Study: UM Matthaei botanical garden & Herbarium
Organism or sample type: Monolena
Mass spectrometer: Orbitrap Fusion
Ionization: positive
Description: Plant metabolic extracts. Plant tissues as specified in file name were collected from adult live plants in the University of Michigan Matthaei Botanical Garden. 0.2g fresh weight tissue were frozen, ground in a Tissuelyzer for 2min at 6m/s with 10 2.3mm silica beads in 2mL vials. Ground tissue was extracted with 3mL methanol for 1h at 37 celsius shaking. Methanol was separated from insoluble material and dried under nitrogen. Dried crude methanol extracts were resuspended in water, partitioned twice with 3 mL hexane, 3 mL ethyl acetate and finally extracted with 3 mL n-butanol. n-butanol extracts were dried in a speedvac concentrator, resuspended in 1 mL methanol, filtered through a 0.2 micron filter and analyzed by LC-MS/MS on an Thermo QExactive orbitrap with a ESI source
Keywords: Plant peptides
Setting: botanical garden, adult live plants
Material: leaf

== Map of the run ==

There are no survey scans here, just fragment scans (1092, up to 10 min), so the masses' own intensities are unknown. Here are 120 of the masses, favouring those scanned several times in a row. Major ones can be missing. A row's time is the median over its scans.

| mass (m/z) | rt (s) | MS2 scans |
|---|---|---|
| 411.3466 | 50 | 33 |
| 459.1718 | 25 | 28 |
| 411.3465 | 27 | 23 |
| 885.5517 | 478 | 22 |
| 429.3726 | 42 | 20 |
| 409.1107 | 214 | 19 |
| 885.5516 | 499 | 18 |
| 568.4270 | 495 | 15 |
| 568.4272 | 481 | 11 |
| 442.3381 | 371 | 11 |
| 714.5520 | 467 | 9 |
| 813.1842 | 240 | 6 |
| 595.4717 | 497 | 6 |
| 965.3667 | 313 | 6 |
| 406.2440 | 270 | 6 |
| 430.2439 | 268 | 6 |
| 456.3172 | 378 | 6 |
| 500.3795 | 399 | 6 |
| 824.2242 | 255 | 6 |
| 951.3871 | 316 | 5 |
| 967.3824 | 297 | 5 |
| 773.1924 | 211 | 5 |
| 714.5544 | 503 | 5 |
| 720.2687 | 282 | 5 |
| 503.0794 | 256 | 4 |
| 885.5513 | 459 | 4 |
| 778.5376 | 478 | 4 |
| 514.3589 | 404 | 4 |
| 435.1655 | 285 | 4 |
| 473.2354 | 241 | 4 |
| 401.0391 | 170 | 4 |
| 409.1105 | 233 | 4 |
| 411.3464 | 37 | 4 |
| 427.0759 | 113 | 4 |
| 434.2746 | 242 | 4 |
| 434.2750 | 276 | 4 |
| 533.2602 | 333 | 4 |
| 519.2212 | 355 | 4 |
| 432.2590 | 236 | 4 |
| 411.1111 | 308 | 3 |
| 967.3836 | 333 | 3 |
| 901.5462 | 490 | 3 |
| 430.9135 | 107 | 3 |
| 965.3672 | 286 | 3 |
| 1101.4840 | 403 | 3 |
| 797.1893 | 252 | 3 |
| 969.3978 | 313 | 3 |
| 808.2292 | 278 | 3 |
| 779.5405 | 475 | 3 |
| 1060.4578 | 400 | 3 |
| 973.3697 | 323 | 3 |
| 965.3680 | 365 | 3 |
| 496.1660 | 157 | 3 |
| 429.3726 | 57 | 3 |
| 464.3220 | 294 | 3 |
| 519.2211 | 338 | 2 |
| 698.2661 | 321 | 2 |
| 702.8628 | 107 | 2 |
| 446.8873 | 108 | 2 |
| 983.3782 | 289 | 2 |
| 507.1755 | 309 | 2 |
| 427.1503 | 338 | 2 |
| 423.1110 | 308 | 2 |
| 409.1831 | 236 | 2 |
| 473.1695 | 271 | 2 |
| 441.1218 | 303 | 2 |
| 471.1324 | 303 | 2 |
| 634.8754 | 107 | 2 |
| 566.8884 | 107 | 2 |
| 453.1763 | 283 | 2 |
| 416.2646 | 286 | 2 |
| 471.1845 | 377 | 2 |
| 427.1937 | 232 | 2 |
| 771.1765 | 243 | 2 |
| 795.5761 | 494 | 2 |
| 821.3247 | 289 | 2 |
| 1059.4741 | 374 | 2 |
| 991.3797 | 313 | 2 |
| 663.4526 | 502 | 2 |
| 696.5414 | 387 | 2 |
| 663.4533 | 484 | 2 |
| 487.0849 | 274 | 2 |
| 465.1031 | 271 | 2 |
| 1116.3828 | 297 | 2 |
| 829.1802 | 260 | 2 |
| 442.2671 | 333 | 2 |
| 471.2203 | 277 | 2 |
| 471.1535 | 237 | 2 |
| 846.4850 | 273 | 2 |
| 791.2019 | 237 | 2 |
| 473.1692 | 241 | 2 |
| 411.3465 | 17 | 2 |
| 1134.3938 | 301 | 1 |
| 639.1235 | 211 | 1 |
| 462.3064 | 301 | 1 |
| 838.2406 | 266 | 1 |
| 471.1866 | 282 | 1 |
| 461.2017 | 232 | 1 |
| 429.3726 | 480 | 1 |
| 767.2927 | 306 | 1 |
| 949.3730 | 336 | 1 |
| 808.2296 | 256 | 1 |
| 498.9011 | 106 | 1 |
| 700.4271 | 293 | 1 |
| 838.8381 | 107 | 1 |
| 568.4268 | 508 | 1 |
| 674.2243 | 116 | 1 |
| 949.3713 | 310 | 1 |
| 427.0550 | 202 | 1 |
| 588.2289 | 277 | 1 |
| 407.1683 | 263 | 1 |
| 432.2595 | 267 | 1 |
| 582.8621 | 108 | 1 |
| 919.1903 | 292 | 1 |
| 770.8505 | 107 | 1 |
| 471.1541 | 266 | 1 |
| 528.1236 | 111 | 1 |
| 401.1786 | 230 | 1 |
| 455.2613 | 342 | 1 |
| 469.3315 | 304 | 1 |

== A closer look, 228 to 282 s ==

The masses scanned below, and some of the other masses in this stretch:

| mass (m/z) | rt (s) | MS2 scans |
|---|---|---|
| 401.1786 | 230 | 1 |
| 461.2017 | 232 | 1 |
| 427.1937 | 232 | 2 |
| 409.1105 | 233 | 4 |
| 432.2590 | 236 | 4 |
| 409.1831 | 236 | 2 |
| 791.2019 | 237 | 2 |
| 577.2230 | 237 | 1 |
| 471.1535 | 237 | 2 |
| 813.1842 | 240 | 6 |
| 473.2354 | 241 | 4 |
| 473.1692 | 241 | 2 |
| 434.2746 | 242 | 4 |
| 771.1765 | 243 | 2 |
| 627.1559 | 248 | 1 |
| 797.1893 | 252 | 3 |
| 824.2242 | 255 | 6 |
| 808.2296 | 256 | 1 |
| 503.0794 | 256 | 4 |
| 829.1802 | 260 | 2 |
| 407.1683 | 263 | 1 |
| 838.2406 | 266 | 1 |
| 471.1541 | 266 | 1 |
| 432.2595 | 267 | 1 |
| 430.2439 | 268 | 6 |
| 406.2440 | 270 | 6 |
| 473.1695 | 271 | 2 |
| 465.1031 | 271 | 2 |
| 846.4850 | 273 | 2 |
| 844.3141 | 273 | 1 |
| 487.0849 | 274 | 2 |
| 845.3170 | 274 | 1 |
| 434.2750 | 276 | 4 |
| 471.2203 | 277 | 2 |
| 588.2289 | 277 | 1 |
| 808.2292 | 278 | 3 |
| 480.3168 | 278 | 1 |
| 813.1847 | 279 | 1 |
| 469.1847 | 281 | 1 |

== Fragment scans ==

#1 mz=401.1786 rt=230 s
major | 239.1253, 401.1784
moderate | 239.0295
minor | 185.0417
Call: Tentative composition C17H30NaO9+. (p = 0.71).
Peak assignments: 401.1784 C17H30NaO9+ (precursor); 239.1253 C11H20NaO4+; 185.0417 C6H10NaO5+

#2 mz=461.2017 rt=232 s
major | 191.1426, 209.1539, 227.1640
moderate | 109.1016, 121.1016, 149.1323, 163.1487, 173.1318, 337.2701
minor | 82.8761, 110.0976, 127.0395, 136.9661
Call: Tentative composition C21H33O11+. (p = 0.54).
Peak assignments: 227.1640 C13H23O3+; 209.1539 C13H21O2+; 191.1426 C13H19O+; 173.1318 C13H17+; 163.1487 C12H19+; 149.1323 C11H17+; 127.0395 C6H7O3+; 121.1016 C9H13+; 109.1016 C8H13+

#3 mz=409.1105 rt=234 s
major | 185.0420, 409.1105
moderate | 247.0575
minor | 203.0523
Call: Tentatively Sinapoylhexoside, COc1cc(C=CC(=O)OC2OC(CO)C(O)C(O)C2O)cc(OC)c1O or a related isomer (C17H22O10, [M+Na]+). (p = 0.64).
Peak assignments: 409.1105 C17H22NaO10+ (precursor); 247.0575 C11H12NaO5+; 203.0523 C6H12NaO6+; 185.0420 C6H10NaO5+
Chance of each structure for C17H22O10 [M+Na]+: 13% Sinapoylhexoside, COc1cc(C=CC(=O)OC2OC(CO)C(O)C(O)C2O)cc(OC)c1O; 7% Sinapic acid O-glucoside, COc1cc(C=CC(=O)O)cc(OC)c1OC1OC(CO)C(O)C(O)C1O; 80% something else

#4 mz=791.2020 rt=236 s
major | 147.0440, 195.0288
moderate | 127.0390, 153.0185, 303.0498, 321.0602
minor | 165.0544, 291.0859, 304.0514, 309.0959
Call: Ion formula C36H39O20+; adduct and structure open. (p = 0.99).
Peak assignments: 321.0602 C15H13O8+; 309.0959 C15H17O7+; 303.0498 C15H11O7+; 291.0859 C15H15O6+; 195.0288 C9H7O5+; 165.0544 C9H9O3+; 153.0185 C7H5O4+; 147.0440 C9H7O2+; 127.0390 C6H7O3+

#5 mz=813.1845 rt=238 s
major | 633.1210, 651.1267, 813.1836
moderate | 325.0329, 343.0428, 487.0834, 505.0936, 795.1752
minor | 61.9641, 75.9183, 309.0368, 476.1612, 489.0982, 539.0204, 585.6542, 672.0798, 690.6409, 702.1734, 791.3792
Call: Ion C36H38NaO20+, likely [M+Na]+ of C36H38O20; structure open. (p = 0.95).
Peak assignments: 813.1836 C36H38NaO20+ (precursor); 795.1752 C36H36NaO19+ (loss of H2O); 633.1210 C30H26NaO14+; 505.0936 C21H22NaO13+; 489.0982 C21H22NaO12+; 487.0834 C21H20NaO12+; 476.1612 C29H25NaO5+•; 343.0428 C15H12NaO8+; 309.0368 C15H10NaO6+

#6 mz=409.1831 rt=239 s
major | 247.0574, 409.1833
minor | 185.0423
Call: Tentative composition C19H30NaO8+. (p = 0.68).
Peak assignments: 409.1833 C19H30NaO8+ (precursor); 247.0574 C11H12NaO5+; 185.0423 C6H10NaO5+

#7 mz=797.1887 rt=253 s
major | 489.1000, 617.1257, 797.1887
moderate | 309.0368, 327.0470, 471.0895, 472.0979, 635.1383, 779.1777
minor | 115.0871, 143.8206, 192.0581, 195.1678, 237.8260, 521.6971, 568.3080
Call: Tentatively O=C(C=Cc1ccc(O)cc1)OCC1OC(OC2=C(c3cc(O)c(O)c(O)c3)OC3C=C(O)C=C(OC4OC(CO)C(O)C(O)C4O)C3=C2)C(O)C(O)C1O or a related isomer (C36H38O19, [M+Na]+). (p = 0.51).
Peak assignments: 797.1887 C36H38NaO19+ (precursor); 779.1777 C36H36NaO18+ (loss of H2O); 635.1383 C30H28NaO14+; 617.1257 C30H26NaO13+; 489.1000 C21H22NaO12+; 471.0895 C21H20NaO11+; 327.0470 C15H12NaO7+; 309.0368 C15H10NaO6+

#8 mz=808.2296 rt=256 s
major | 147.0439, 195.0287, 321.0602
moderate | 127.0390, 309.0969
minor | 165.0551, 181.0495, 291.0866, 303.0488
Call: Ion C36H42NO20+, likely [M+NH4]+ of C36H38O20; structure open. (p = 0.91).
Peak assignments: 321.0602 C15H13O8+; 309.0969 C15H17O7+; 303.0488 C15H11O7+; 291.0866 C15H15O6+; 195.0287 C9H7O5+; 181.0495 C9H9O4+; 165.0551 C9H9O3+; 147.0439 C9H7O2+; 127.0390 C6H7O3+

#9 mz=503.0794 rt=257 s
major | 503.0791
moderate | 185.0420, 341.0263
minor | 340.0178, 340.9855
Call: Tentatively Myricetin-3-O-galactoside, O=c1c(OC2OC(CO)C(O)C(O)C2O)c(-c2cc(O)c(O)c(O)c2)oc2cc(O)cc(O)c12 or a related isomer (C21H20O13, [M+Na]+). (p = 0.64). Likely class: Flavonoids.
Peak assignments: 503.0791 C21H20NaO13+ (precursor); 341.0263 C15H10NaO8+; 340.0178 C15H9NaO8+•; 185.0420 C6H10NaO5+

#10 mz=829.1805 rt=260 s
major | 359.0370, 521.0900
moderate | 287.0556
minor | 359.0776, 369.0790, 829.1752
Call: Ion C36H38NaO21+, likely [M+Na]+ of C36H38O21; structure open. Another ion of the same compound would help confirm this. (p = 0.86).
Peak assignments: 829.1752 C36H38NaO21+ (precursor); 521.0900 C21H22NaO14+; 369.0790 C14H18NaO10+; 359.0776 C18H15O8+; 359.0370 C15H12NaO9+; 287.0556 C15H11O6+

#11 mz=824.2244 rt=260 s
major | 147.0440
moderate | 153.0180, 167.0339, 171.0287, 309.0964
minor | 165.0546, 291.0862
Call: Ion C36H42NO21+, likely [M+NH4]+ of C36H38O21; structure open. (p = 0.92).
Peak assignments: 309.0964 C15H17O7+; 291.0862 C15H15O6+; 171.0287 C7H7O5+; 167.0339 C8H7O4+; 165.0546 C9H9O3+; 153.0180 C7H5O4+; 147.0440 C9H7O2+

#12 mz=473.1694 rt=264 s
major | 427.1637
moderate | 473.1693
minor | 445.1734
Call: Losses from the precursor: CH2O2 to 427.1637. Ranked ion formulas (unconfirmed): C19H29N4O8S+ 0.10. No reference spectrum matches.

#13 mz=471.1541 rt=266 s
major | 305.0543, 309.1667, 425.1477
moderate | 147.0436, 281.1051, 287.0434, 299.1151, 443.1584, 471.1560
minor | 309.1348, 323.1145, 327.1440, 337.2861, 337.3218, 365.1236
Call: Losses from the precursor: CO to 443.1584, CH2O2 to 425.1477. Ranked ion formulas (unconfirmed): C19H27N4O8S+ 0.12. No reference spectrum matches.

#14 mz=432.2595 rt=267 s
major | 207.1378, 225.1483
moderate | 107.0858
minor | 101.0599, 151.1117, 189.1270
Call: Tentative composition C21H38NO8+. (p = 0.85).
Peak assignments: 225.1483 C13H21O3+; 207.1378 C13H19O2+; 189.1270 C13H17O+; 151.1117 C10H15O+; 107.0858 C8H11+; 101.0599 C5H9O2+

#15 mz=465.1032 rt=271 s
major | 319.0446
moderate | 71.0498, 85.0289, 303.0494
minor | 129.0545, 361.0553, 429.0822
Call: Level 2: Myricitrin | C21H20O12 | [M+H]+ | CC1OC(Oc2c(-c3cc(O)c(O)c(O)c3)oc3cc(O)cc(O)c3c2=O)C(O)C(O)C1O Isomers are not excluded. Class: Phenylpropanoids and polyketides / Flavonoids.
Peak assignments: 429.0822 C21H17O10+ (loss of 2 H2O); 361.0553 C17H13O9+; 319.0446 C15H11O8+; 303.0494 C15H11O7+; 129.0545 C6H9O3+; 85.0289 C4H5O2+; 71.0498 C4H7O+

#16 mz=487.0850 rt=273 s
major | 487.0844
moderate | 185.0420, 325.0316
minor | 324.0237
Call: Appears at about the same time as scan 15, and together they fit one molecule, C21H20O12, as [M+H]+ there and [M+Na]+ here. Going by this scan only: Tentatively Hyperoside, O=c1c(OC2OC(CO)C(O)C(O)C2O)c(-c2ccc(O)c(O)c2)oc2cc(O)cc(O)c12 or a related isomer (C21H20O12, [M+Na]+). (p = 0.65). Likely class: Flavonoids.
Peak assignments: 487.0844 C21H20NaO12+ (precursor); 325.0316 C15H10NaO7+; 324.0237 C15H9NaO7+•; 185.0420 C6H10NaO5+

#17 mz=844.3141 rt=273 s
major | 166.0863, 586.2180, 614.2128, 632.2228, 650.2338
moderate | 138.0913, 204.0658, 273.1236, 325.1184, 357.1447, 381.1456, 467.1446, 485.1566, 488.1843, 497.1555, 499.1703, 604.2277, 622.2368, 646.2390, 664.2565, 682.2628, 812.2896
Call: Losses from the precursor: CH4O to 812.2896, C6H10O5 to 682.2628. No confident formula. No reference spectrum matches.

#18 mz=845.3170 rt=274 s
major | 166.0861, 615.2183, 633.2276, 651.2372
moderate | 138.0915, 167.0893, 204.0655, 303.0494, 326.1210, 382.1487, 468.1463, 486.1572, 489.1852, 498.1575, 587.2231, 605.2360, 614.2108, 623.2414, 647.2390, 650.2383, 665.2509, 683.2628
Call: Losses from the precursor: C6H10O5 to 683.2628. Fragments with one fitting formula: 138.0915 C8H12NO+. No confident formula. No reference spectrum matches.

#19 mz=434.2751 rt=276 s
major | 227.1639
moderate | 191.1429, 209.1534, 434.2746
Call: Ion C21H40NO8+, likely [M+NH4]+ of C21H36O8; structure open. (p = 0.79).
Peak assignments: 434.2746 C21H40NO8+ (precursor); 227.1639 C13H23O3+; 209.1534 C13H21O2+; 191.1429 C13H19O+

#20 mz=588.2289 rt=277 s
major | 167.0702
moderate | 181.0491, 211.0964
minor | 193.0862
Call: Ion C26H38NO14+, likely [M+NH4]+ of C26H34O14; structure open. (p = 0.99).
Peak assignments: 211.0964 C11H15O4+; 193.0862 C11H13O3+; 181.0491 C9H9O4+; 167.0702 C9H11O3+

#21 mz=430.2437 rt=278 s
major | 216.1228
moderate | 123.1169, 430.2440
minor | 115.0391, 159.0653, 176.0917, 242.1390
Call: Likely COC(=O)CCC(=O)OCCN1C(C)(C)CC(OC(=O)CCC(=O)OC)CC1(C)C (C21H35NO8, [M+H]+). (p = 0.77). Likely class: Carboxylic acids and derivatives.
Peak assignments: 430.2440 C21H36NO8+ (precursor); 242.1390 C12H20NO4+; 216.1228 C10H18NO4+; 176.0917 C7H14NO4+; 159.0653 C7H11O4+ (*CCOC(=O)CCC(=O)OC); 123.1169 C9H15+; 115.0391 C5H7O3+ (*C(=O)CCC(=O)OC)
Chance of each structure for C21H35NO8 [M+H]+: 77% COC(=O)CCC(=O)OCCN1C(C)(C)CC(OC(=O)CCC(=O)OC)CC1(C)C; 23% something else

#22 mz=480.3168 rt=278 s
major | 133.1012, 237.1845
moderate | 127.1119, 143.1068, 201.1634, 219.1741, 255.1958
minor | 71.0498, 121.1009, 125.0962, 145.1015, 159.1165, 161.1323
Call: Ion C23H46NO9+, likely [M+NH4]+ of C23H42O9; structure open. (p = 0.86).
Peak assignments: 255.1958 C15H27O3+; 237.1845 C15H25O2+; 219.1741 C15H23O+; 201.1634 C15H21+; 161.1323 C12H17+; 159.1165 C12H15+; 145.1015 C11H13+; 143.1068 C8H15O2+; 133.1012 C10H13+; 127.1119 C8H15O+; 125.0962 C8H13O+; 121.1009 C9H13+; 71.0498 C4H7O+

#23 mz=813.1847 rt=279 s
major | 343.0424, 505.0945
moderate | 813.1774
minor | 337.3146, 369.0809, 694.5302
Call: Tentative composition C36H38NaO20+. (p = 0.71).
Peak assignments: 813.1774 C36H38NaO20+ (precursor); 505.0945 C21H22NaO13+; 343.0424 C15H12NaO8+

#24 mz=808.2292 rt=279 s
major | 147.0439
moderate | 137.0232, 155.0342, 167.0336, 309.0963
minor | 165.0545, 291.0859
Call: Ion C36H42NO20+, likely [M+NH4]+ of C36H38O20; structure open. (p = 0.93).
Peak assignments: 309.0963 C15H17O7+; 291.0859 C15H15O6+; 167.0336 C8H7O4+; 165.0545 C9H9O3+; 155.0342 C7H7O4+; 147.0439 C9H7O2+; 137.0232 C7H5O3+

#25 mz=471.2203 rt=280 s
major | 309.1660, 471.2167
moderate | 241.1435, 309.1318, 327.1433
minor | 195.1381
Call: Tentative composition C21H36NaO10+. (p = 0.54).
Peak assignments: 471.2167 C21H36NaO10+ (precursor); 309.1660 C15H26NaO5+; 309.1318 C14H22NaO6+; 241.1435 C13H21O4+; 195.1381 C12H19O2+

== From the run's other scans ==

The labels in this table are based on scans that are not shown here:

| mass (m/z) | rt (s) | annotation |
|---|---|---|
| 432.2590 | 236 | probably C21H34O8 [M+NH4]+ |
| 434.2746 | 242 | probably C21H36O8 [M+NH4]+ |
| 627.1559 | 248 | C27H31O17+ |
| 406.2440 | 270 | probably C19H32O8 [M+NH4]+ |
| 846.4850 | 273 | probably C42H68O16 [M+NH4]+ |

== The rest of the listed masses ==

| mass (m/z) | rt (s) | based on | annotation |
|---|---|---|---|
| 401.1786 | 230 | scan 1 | tentatively C17H30NaO9+ |
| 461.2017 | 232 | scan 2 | tentatively C21H33O11+ |
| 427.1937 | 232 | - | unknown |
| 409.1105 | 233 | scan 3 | tentatively Sinapoylhexoside or an isomer, C17H22O10 [M+Na]+ |
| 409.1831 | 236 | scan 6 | tentatively C19H30NaO8+ |
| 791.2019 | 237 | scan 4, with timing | probably [M+H]+ of the molecule that gives 813.1842 (C36H38O20) |
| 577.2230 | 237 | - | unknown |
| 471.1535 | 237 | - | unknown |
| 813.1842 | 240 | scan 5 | probably C36H38O20 [M+Na]+ |
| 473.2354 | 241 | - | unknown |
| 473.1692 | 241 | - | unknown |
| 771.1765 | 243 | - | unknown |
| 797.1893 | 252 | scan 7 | tentatively O=C(C=Cc1ccc(O)cc1)OCC1OC(OC2=C(c3cc(O)c(O)c(O)c3)OC3C=C(O)C=C(OC4OC(CO)C(O)C(O)C4O)C3=C2)C(O)C(O)C1O or an isomer, C36H38O19 [M+Na]+ |
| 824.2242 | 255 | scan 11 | probably C36H38O21 [M+NH4]+ |
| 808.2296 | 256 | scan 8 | probably C36H38O20 [M+NH4]+ |
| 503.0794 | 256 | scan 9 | tentatively Myricetin-3-O-galactoside or an isomer, C21H20O13 [M+Na]+ |
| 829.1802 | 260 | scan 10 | probably C36H38O21 [M+Na]+ |
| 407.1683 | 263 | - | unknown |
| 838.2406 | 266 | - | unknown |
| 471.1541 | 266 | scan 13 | unknown |
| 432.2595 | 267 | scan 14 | tentatively C21H38NO8+ |
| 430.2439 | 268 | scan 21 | likely COC(=O)CCC(=O)OCCN1C(C)(C)CC(OC(=O)CCC(=O)OC)CC1(C)C, C21H35NO8 [M+H]+, usually a lab contaminant |
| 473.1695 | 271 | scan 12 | unknown |
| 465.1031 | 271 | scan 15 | putatively Myricitrin or an isomer, C21H20O12 [M+H]+ |
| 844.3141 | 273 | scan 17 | unknown |
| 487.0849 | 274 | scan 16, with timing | tentatively Hyperoside or an isomer, C21H20O12 [M+Na]+, though it may just be [M+Na]+ of the molecule that gives 465.1031 (putatively Myricitrin or an isomer) |
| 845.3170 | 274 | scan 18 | unknown |
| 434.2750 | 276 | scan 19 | probably C21H36O8 [M+NH4]+ |
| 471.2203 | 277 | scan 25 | tentatively C21H36NaO10+ |
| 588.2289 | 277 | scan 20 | probably C26H34O14 [M+NH4]+ |
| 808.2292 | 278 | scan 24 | probably C36H38O20 [M+NH4]+ |
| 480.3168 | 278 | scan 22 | probably C23H42O9 [M+NH4]+ |
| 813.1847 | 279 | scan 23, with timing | probably [M+Na]+ of the molecule that gives 808.2292 (C36H38O20) |
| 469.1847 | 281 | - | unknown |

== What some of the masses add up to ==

- At 240 s, 2 masses probably come from one molecule, C36H38O20: 813.1842 [M+Na]+ and 791.2019 [M+H]+.
- At 278 s, 2 masses probably come from one molecule, C36H38O20: 808.2292 [M+NH4]+ and 813.1847 [M+Na]+.